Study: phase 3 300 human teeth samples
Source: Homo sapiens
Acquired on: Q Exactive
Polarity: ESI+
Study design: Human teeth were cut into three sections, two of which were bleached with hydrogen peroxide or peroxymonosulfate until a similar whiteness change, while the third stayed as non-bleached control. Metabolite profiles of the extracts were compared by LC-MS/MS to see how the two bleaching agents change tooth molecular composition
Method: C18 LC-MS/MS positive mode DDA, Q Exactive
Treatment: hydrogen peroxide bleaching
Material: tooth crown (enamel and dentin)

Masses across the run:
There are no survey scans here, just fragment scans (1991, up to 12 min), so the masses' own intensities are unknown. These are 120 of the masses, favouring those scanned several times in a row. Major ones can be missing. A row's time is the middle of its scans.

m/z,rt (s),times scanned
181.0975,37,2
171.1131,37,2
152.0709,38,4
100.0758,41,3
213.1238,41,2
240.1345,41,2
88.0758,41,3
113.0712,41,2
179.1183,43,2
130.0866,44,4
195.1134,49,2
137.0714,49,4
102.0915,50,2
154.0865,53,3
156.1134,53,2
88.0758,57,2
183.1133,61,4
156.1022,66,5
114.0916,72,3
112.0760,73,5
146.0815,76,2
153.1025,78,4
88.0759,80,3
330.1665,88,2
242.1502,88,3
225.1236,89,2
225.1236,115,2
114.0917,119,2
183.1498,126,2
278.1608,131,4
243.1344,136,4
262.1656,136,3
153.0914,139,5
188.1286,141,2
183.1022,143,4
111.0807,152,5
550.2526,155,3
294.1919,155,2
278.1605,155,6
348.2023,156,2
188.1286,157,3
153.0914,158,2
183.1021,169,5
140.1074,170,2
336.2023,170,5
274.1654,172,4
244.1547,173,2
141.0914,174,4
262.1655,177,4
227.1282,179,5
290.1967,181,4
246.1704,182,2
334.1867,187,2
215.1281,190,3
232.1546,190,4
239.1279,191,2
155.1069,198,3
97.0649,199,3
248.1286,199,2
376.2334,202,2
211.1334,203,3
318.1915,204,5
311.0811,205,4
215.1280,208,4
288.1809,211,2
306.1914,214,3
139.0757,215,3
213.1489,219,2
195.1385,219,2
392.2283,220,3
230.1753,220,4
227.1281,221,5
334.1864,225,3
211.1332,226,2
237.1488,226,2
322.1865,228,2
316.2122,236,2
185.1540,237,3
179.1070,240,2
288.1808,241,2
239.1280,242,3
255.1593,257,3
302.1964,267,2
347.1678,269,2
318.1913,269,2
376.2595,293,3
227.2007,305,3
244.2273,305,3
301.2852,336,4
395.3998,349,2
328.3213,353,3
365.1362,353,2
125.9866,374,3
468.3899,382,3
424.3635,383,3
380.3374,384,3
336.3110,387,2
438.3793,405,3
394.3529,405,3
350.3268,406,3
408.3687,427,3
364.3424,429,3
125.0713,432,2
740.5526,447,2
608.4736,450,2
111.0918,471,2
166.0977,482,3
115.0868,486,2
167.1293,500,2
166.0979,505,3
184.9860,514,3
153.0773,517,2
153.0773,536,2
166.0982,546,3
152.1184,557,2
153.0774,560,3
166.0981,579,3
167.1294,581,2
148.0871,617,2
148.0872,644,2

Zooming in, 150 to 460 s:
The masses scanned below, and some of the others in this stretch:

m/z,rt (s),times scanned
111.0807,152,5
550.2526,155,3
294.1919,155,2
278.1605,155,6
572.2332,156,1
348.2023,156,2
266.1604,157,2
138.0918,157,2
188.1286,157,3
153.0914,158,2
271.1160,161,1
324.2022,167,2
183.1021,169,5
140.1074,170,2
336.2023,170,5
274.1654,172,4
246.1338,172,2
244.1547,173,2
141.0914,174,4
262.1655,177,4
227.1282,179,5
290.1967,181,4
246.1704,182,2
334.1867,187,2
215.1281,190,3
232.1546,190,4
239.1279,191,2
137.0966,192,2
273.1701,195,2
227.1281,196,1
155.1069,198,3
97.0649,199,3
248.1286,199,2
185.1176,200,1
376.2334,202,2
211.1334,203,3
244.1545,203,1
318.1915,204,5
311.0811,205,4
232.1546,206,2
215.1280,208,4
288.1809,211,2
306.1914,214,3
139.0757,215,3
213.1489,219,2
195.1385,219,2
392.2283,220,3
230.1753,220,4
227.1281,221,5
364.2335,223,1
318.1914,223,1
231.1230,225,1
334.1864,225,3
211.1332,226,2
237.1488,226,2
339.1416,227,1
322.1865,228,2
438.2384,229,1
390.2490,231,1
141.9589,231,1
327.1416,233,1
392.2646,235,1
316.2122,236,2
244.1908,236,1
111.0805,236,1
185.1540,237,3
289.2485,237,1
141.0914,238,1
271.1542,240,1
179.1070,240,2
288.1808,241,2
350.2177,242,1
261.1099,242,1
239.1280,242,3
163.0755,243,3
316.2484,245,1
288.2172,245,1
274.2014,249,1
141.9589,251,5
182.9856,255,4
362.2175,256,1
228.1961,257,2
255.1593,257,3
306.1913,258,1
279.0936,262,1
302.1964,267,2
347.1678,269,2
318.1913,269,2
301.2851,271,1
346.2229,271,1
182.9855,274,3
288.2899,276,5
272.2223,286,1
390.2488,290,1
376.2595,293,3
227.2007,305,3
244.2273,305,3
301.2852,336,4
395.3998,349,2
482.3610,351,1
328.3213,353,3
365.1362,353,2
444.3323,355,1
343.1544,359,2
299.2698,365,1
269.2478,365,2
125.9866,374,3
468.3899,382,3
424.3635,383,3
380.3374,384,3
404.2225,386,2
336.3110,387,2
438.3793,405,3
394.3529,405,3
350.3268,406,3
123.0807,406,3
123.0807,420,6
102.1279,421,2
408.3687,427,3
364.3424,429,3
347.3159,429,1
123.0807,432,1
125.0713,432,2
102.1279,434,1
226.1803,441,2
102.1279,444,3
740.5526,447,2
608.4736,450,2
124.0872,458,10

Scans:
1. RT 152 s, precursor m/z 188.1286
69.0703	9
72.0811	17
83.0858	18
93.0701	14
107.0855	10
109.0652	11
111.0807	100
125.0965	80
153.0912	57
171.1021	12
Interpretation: Ion formula C9H18NO3+; adduct and structure open.

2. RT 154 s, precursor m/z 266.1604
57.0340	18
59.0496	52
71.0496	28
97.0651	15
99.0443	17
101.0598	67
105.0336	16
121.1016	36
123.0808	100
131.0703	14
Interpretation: C11H24NO6+; most likely C11H20O6 as [M+NH4]+. No structure assigned.

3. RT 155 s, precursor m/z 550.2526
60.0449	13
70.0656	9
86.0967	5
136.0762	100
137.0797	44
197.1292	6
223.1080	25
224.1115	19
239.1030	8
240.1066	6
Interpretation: Ion formula C25H36N5O9+; adduct and structure open. Class: Polypeptides.

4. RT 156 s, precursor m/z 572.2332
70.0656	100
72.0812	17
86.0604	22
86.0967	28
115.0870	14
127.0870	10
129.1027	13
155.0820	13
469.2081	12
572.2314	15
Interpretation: C25H35N5NaO9+; most likely C25H35N5O9 as [M+Na]+. No structure assigned. Class: Polypeptides. This ion alone may not settle the call.

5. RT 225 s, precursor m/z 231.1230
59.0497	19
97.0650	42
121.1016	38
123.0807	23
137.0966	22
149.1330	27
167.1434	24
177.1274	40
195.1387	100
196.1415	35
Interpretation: Ion formula C11H19O5+; adduct and structure open. This ion alone may not settle the call.

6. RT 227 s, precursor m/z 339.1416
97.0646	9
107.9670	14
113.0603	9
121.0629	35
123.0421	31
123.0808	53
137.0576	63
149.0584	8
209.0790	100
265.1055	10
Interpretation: C15H24NaO7+; most likely C15H24O7 as [M+Na]+. No structure assigned.

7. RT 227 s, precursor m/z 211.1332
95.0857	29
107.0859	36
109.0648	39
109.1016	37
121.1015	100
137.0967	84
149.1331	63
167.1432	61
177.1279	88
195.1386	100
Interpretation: Ion formula C12H19O3+; adduct and structure open.

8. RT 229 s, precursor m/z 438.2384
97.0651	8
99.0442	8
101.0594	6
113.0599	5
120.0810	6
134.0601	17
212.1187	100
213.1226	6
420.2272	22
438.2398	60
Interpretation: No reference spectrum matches. No confident formula. Mass differences fit H2O to 420.2272. Low-mass fragments fit 120.0810 C8H10N+, 113.0599 C6H9O2+, 99.0442 C5H7O2+, 97.0651 C6H9O+.

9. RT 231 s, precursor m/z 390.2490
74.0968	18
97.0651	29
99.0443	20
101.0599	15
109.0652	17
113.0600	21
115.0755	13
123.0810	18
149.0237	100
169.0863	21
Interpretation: Best ion formula, uncertain: C19H36NO7+.

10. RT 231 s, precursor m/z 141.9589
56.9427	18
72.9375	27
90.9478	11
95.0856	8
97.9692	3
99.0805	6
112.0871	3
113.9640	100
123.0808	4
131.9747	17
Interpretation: Likely inorganic or metal-containing ion.

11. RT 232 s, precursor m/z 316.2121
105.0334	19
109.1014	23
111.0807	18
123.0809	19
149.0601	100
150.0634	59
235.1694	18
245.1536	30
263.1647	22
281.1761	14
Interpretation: Best ion formula, uncertain: C16H30NO5+.

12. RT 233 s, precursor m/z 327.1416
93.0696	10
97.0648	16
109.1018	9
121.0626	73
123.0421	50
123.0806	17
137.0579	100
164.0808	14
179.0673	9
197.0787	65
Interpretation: C14H24NaO7+; most likely C14H24O7 as [M+Na]+. No structure assigned.

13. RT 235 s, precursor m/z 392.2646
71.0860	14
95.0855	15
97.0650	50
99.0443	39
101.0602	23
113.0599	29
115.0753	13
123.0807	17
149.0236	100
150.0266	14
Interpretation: C19H38NO7+; most likely C19H34O7 as [M+NH4]+. No structure assigned.

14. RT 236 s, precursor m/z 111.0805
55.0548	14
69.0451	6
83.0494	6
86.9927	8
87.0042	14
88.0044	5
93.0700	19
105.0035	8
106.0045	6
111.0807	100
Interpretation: Ion formula C7H11O+; adduct and structure open.

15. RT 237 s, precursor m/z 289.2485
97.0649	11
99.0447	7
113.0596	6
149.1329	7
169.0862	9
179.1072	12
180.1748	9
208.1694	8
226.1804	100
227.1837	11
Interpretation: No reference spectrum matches. Ranked ion formulas (unconfirmed): C15H33N2O3+ 0.27. Low-mass fragments fit 97.0649 C6H9O+.

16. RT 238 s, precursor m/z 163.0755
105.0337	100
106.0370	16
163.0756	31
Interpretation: C10H11O2+; most likely C10H10O2 as [M+H]+. No structure assigned.
Ranked candidates for C10H10O2 [M+H]+:
  Allyl benzoate, C=CCOC(=O)c1ccccc1: 0.13
  Benzoylacetone, CC(=O)CC(=O)c1ccccc1: 0.13
  1-(7-methoxycyclohepta-1,3,4,6-tetraen-1-yl)ethanone, COC1=CC=C=CC=C1C(C)=O: 0.13
  none of these: 0.61

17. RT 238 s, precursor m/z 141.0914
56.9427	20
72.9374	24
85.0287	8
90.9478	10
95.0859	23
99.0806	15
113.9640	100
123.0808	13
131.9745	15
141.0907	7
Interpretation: C8H13O2+; most likely C8H12O2 as [M+H]+. No structure assigned. Much of the strong signal is not assigned to this ion.

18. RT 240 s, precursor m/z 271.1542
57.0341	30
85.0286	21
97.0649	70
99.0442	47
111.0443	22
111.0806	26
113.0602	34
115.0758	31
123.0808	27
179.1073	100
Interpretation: C14H23O5+; most likely C14H22O5 as [M+H]+. No structure assigned.

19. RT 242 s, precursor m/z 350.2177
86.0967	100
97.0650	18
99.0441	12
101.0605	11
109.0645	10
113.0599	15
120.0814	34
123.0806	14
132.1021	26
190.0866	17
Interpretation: C16H32NO7+; most likely C16H31NO7 as [M+H]+. No structure assigned.

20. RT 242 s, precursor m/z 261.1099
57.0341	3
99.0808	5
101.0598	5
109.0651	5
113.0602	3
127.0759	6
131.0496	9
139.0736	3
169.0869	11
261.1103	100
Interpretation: C13H18NaO4+; most likely C13H18O4 as [M+Na]+. No structure assigned. A better scan would help confirm this.

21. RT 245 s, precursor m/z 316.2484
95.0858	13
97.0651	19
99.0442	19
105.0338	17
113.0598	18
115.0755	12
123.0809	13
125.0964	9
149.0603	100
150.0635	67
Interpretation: Best ion formula, uncertain: C17H34NO4+.

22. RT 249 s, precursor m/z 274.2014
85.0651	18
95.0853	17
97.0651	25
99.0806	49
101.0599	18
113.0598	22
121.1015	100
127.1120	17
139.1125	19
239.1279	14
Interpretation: C14H28NO4+; most likely C14H24O4 as [M+NH4]+. No structure assigned.

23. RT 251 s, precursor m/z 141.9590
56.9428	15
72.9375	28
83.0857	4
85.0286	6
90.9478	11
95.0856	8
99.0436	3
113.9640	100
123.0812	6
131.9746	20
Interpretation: Likely inorganic or metal-containing ion.

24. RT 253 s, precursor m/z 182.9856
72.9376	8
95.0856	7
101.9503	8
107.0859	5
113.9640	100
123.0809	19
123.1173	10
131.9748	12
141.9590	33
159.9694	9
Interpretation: Likely inorganic or metal-containing ion.

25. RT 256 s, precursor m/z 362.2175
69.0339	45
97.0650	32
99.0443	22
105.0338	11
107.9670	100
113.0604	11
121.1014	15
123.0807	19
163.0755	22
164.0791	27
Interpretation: Best ion formula, uncertain: C17H32NO7+.

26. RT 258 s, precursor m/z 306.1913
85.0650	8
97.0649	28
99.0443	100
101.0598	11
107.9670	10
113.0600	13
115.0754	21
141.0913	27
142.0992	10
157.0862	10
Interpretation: C14H28NO6+; most likely C14H24O6 as [M+NH4]+. No structure assigned.

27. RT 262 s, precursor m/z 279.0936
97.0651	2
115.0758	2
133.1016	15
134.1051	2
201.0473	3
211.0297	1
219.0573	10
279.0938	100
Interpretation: Ion formula C18H16OP+; adduct and structure open.

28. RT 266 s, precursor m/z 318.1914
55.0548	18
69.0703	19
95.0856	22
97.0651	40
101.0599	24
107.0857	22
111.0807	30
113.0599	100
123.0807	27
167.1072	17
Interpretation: C15H28NO6+; most likely C15H24O6 as [M+NH4]+. No structure assigned.

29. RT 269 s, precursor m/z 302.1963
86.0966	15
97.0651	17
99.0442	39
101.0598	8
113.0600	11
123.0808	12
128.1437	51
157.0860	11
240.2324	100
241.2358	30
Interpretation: Best ion formula, uncertain: C15H28NO5+.

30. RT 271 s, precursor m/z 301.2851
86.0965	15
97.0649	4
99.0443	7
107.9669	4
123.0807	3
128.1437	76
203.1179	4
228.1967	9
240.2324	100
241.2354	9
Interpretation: Best ion formula, uncertain: C17H37N2O2+.

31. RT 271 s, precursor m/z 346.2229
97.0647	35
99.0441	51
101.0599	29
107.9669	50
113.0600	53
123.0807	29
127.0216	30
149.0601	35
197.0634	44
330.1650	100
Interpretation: C17H32NO6+; most likely C17H28O6 as [M+NH4]+. No structure assigned. A better scan would help confirm this.

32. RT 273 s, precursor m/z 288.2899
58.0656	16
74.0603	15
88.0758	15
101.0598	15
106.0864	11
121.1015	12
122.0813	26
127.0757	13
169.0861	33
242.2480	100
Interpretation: Best ion formula, uncertain: C17H38NO2+.

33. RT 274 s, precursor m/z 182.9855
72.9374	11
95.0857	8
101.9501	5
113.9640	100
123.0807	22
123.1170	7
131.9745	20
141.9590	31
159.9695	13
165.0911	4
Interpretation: Likely inorganic or metal-containing ion.

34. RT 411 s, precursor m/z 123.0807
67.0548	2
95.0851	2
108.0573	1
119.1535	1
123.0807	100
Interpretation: C8H11O+; most likely C8H10O as [M+H]+. No structure assigned.
Ranked candidates for C8H10O [M+H]+:
  3,4-dimethyl-5-methylidenecyclopent-2-en-1-one, C=C1C(=O)C=C(C)C1C: 0.09
  4-ethylidene-3-methylcyclopent-2-en-1-one, CC=C1CC(=O)C=C1C: 0.08
  4-ethyl-2-methylcyclopenta-2,3-dien-1-one, CCC1=C=C(C)C(=O)C1: 0.07
  none of these: 0.76

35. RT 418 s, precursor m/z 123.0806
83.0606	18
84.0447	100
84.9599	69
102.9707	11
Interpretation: Best ion formula, uncertain: C8H11O+. A better scan would help confirm this. Much of the strong signal is not assigned to this ion.

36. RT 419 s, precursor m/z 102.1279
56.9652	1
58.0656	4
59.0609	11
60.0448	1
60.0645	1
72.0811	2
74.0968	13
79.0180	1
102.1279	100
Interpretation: [M+H]+ of C6H15N, probably Triethylamine, CCN(CC)CC.
Ranked candidates for C6H15N [M+H]+:
  Triethylamine, CCN(CC)CC: 0.79
  none of these: 0.21

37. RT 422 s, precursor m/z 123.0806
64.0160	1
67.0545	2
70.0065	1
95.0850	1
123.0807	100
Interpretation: C8H11O+; most likely C8H10O as [M+H]+. No structure assigned.
Ranked candidates for C8H10O [M+H]+:
  2-cyclopent-2-en-1-ylprop-2-enal, C=C(C=O)C1C=CCC1: 0.18
  1-cyclopent-2-en-1-ylprop-2-en-1-one, C=CC(=O)C1C=CCC1: 0.10
  4-methylidenehepta-1,6-dien-3-one, C=CCC(=C)C(=O)C=C: 0.06
  none of these: 0.66

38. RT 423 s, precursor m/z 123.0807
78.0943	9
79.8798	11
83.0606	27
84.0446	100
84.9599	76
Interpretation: Best ion formula, uncertain: C8H11O+. A better scan would help confirm this. Much of the strong signal is not assigned to this ion.

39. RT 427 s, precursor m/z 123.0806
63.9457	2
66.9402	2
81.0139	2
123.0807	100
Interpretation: Best ion formula, uncertain: C8H11O+.

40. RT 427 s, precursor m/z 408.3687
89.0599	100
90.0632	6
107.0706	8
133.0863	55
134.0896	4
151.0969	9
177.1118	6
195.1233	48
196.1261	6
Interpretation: [M+NH4]+ of C22H46O5; a weak lead is 2-[2-[2-(2-tetradecoxyethoxy)ethoxy]ethoxy]ethanol, CCCCCCCCCCCCCCOCCOCCOCCOCCO or something close to it.

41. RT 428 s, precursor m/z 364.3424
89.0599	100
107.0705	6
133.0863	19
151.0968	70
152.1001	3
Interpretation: [M+NH4]+ of C20H42O4; a weak lead is 2-[2-(2-tetradecoxyethoxy)ethoxy]ethanol, CCCCCCCCCCCCCCOCCOCCOCCO or something close to it.

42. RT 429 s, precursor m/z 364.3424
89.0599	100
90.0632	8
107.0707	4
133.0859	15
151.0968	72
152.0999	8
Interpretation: [M+NH4]+ of C20H42O4; a weak lead is 2-[2-(2-tetradecoxyethoxy)ethoxy]ethanol, CCCCCCCCCCCCCCOCCOCCOCCO or something close to it. Class: Organooxygen compounds.

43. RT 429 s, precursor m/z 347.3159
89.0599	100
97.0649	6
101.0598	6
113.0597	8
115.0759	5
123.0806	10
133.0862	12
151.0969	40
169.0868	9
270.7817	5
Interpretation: Appears at about the same time as scan 41, and together they fit one molecule, C20H42O4, as [M+NH4]+ there and [M+H]+ here. [M+H]+ of C20H42O4; a weak lead is 2-[2-(2-tetradecoxyethoxy)ethoxy]ethanol, CCCCCCCCCCCCCCOCCOCCOCCO or something close to it. Class: Organooxygen compounds.

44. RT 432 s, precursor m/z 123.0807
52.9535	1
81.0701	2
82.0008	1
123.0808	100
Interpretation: Ion formula C8H11O+; adduct and structure open.

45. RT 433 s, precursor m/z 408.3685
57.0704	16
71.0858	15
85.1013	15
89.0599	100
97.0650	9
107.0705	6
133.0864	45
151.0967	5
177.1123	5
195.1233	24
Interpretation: [M+NH4]+ of C22H46O5; a weak lead is 2-[2-[2-(2-tetradecoxyethoxy)ethoxy]ethoxy]ethanol, CCCCCCCCCCCCCCOCCOCCOCCOCCO or something close to it. Class: Organooxygen compounds.

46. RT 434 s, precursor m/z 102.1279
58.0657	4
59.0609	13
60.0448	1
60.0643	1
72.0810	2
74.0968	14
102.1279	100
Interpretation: [M+H]+ of C6H15N, probably Triethylamine, CCN(CC)CC.
Ranked candidates for C6H15N [M+H]+:
  Triethylamine, CCN(CC)CC: 0.80
  none of these: 0.20

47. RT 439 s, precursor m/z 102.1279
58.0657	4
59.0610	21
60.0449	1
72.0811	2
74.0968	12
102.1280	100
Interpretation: Ion formula C6H16N+; adduct and structure open.

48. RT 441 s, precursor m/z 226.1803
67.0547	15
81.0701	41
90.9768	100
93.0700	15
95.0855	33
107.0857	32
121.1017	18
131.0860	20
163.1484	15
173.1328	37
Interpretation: Ion formula C13H24NO2+; adduct and structure open.

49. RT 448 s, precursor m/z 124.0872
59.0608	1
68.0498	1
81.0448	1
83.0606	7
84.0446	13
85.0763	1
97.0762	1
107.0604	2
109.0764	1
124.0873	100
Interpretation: Ion formula C6H10N3+; adduct and structure open.

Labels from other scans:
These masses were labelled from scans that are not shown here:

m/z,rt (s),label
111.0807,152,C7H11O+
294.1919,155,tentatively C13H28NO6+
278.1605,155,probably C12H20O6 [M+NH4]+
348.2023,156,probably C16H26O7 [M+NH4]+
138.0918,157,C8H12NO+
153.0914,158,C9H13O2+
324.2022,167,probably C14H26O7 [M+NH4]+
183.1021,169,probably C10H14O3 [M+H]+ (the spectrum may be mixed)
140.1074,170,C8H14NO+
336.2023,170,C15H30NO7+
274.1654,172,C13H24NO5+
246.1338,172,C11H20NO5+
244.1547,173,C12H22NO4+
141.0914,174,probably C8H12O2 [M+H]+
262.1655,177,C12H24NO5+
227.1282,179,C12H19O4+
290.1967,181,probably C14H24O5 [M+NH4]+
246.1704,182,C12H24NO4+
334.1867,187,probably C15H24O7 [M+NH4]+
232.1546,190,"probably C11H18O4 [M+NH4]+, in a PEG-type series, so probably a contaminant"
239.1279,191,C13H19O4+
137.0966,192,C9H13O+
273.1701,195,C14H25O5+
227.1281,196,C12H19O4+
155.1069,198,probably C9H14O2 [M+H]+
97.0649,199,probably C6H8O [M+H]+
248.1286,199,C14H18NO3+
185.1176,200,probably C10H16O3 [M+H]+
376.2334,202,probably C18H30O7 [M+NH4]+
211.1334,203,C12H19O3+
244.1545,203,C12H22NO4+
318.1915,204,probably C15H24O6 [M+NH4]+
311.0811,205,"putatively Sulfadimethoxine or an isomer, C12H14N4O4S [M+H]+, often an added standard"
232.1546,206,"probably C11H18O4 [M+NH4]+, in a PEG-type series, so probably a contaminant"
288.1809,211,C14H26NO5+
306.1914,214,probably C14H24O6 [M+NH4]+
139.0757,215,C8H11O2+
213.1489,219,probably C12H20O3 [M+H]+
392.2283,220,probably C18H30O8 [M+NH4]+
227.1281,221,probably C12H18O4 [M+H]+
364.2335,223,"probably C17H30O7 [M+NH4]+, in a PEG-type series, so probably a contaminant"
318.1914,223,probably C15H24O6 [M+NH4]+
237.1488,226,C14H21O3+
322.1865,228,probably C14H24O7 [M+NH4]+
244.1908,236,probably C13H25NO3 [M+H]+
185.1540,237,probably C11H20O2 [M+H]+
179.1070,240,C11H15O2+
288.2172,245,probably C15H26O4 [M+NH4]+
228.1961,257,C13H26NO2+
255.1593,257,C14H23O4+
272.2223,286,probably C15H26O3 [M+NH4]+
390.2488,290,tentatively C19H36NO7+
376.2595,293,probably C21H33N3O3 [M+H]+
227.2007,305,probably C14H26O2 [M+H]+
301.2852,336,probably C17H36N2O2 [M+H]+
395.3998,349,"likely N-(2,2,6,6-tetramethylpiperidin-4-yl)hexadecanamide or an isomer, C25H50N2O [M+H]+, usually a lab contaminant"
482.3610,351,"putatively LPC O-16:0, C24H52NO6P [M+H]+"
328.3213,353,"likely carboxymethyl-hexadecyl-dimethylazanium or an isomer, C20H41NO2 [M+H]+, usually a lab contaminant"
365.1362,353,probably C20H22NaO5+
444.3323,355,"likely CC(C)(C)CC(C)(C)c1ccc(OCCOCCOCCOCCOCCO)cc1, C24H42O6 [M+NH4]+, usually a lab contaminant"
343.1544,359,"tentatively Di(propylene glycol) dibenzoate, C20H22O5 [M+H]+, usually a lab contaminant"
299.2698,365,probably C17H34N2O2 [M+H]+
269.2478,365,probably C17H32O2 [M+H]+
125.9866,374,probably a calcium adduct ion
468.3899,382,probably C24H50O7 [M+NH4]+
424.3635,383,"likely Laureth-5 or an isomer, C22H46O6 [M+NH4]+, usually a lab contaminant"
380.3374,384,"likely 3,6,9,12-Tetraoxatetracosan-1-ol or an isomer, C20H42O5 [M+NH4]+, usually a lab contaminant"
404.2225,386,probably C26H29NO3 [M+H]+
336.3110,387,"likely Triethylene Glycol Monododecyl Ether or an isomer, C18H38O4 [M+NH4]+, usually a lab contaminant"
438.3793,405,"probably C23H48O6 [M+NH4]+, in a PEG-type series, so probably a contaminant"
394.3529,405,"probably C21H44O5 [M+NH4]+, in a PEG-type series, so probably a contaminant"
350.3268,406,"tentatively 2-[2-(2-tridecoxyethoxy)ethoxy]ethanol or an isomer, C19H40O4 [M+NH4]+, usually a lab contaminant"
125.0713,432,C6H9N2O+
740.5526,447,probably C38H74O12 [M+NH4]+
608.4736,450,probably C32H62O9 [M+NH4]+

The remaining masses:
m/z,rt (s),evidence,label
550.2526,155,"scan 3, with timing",probably [M+H]+ of the molecule that gives 572.2332 (C25H35N5O9)
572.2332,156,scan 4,probably C25H35N5O9 [M+Na]+
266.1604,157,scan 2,probably C11H20O6 [M+NH4]+
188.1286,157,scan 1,C9H18NO3+
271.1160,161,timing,probably [M+Na]+ of the molecule that gives 266.1604 (C11H20O6)
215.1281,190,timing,"probably [M+H]+ of the molecule that gives 232.1546 (C11H18O4), in a PEG-type series, so probably a contaminant"
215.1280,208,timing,"probably [M+H]+ of the molecule that gives 232.1546 (C11H18O4), in a PEG-type series, so probably a contaminant"
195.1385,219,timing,probably [M+H-H2O]+ of the molecule that gives 213.1489 (C12H20O3)
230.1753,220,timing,probably [M+NH4]+ of the molecule that gives 213.1489 (C12H20O3)
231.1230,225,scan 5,probably C11H19O5+
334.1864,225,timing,probably [M+NH4]+ of the molecule that gives 339.1416 (C15H24O7)
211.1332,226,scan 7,C12H19O3+
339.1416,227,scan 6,probably C15H24O7 [M+Na]+
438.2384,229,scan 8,unknown
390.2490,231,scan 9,tentatively C19H36NO7+
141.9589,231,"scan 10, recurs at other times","probably an inorganic or metal-containing ion (perhaps background, or a peak's tail)"
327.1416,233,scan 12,probably C14H24O7 [M+Na]+
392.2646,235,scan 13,probably C19H34O7 [M+NH4]+
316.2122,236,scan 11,tentatively C16H30NO5+
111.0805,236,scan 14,probably C7H11O+
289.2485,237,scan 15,unknown
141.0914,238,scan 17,probably C8H12O2 [M+H]+ (the spectrum may be mixed)
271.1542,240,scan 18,probably C14H22O5 [M+H]+
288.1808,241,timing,probably [M+NH4]+ of the molecule that gives 271.1542 (C14H22O5)
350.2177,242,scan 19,probably C16H31NO7 [M+H]+
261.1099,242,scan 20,probably C13H18O4 [M+Na]+
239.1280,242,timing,probably [M+H]+ of the molecule that gives 261.1099 (C13H18O4)
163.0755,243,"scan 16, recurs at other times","probably C10H10O2 [M+H]+ (perhaps background, or a peak's tail)"
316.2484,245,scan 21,tentatively C17H34NO4+
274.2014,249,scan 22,probably C14H24O4 [M+NH4]+
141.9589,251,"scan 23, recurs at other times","probably an inorganic or metal-containing ion (perhaps background, or a peak's tail)"
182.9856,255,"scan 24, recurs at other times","probably an inorganic or metal-containing ion (perhaps background, or a peak's tail)"
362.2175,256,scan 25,tentatively C17H32NO7+
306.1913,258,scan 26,probably C14H24O6 [M+NH4]+
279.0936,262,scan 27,probably C18H16OP+
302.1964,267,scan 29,tentatively C15H28NO5+
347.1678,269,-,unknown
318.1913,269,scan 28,probably C15H24O6 [M+NH4]+
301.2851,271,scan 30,tentatively C17H37N2O2+
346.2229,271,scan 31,probably C17H28O6 [M+NH4]+
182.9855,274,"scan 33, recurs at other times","probably an inorganic or metal-containing ion (perhaps background, or a peak's tail)"
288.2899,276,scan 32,tentatively C17H38NO2+
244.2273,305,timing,probably [M+NH4]+ of the molecule that gives 227.2007 (C14H26O2)
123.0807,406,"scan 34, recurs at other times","probably C8H10O [M+H]+ (perhaps background, or a peak's tail)"
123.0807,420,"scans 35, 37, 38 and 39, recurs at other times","probably C8H10O [M+H]+ (perhaps background, or a peak's tail)"
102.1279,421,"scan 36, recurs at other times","likely Triethylamine, C6H15N [M+H]+, usually a lab contaminant (perhaps background, or a peak's tail)"
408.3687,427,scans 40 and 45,"tentatively 2-[2-[2-(2-tetradecoxyethoxy)ethoxy]ethoxy]ethanol or an isomer, C22H46O5 [M+NH4]+, usually a lab contaminant"
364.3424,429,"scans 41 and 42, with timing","probably [M+NH4]+ of the molecule that gives 347.3159 (tentatively 2-[2-(2-tetradecoxyethoxy)ethoxy]ethanol or an isomer), usually a lab contaminant"
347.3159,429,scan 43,"tentatively 2-[2-(2-tetradecoxyethoxy)ethoxy]ethanol or an isomer, C20H42O4 [M+H]+, usually a lab contaminant"
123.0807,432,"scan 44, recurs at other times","probably C8H11O+ (perhaps background, or a peak's tail)"
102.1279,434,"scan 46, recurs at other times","likely Triethylamine, C6H15N [M+H]+, usually a lab contaminant (perhaps background, or a peak's tail)"
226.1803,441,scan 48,C13H24NO2+
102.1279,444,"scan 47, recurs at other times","probably C6H16N+ (perhaps background, or a peak's tail)"
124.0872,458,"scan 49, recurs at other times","probably C6H10N3+ (perhaps background, or a peak's tail)"

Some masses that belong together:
- At 156 s, 2 masses probably come from one molecule, C25H35N5O9: 572.2332 [M+Na]+ and 550.2526 [M+H]+.
- At 157 s, 2 masses probably come from one molecule, C11H20O6: 266.1604 [M+NH4]+ and 271.1160 [M+Na]+.
- At 190 s, 2 masses probably come from one molecule, C11H18O4, in a PEG-type series, so probably a contaminant: 232.1546 [M+NH4]+ and 215.1281 [M+H]+.
- At 206 s, 2 masses probably come from one molecule, C11H18O4, in a PEG-type series, so probably a contaminant: 232.1546 [M+NH4]+ and 215.1280 [M+H]+.
- At 219 s, 3 masses probably come from one molecule, C12H20O3: 213.1489 [M+H]+, 230.1753 [M+NH4]+ and 195.1385 [M+H-H2O]+.
- At 227 s, 2 masses probably come from one molecule, C15H24O7: 339.1416 [M+Na]+ and 334.1864 [M+NH4]+.
- At 240 s, 2 masses probably come from one molecule, C14H22O5: 271.1542 [M+H]+ and 288.1808 [M+NH4]+.
- At 242 s, 2 masses probably come from one molecule, C13H18O4: 261.1099 [M+Na]+ and 239.1280 [M+H]+.
- At 305 s, 2 masses probably come from one molecule, C14H26O2: 227.2007 [M+H]+ and 244.2273 [M+NH4]+.
- At 429 s, 2 masses probably come from one molecule, tentatively 2-[2-(2-tetradecoxyethoxy)ethoxy]ethanol or an isomer (C20H42O4), usually a lab contaminant: 347.3159 [M+H]+ and 364.3424 [M+NH4]+.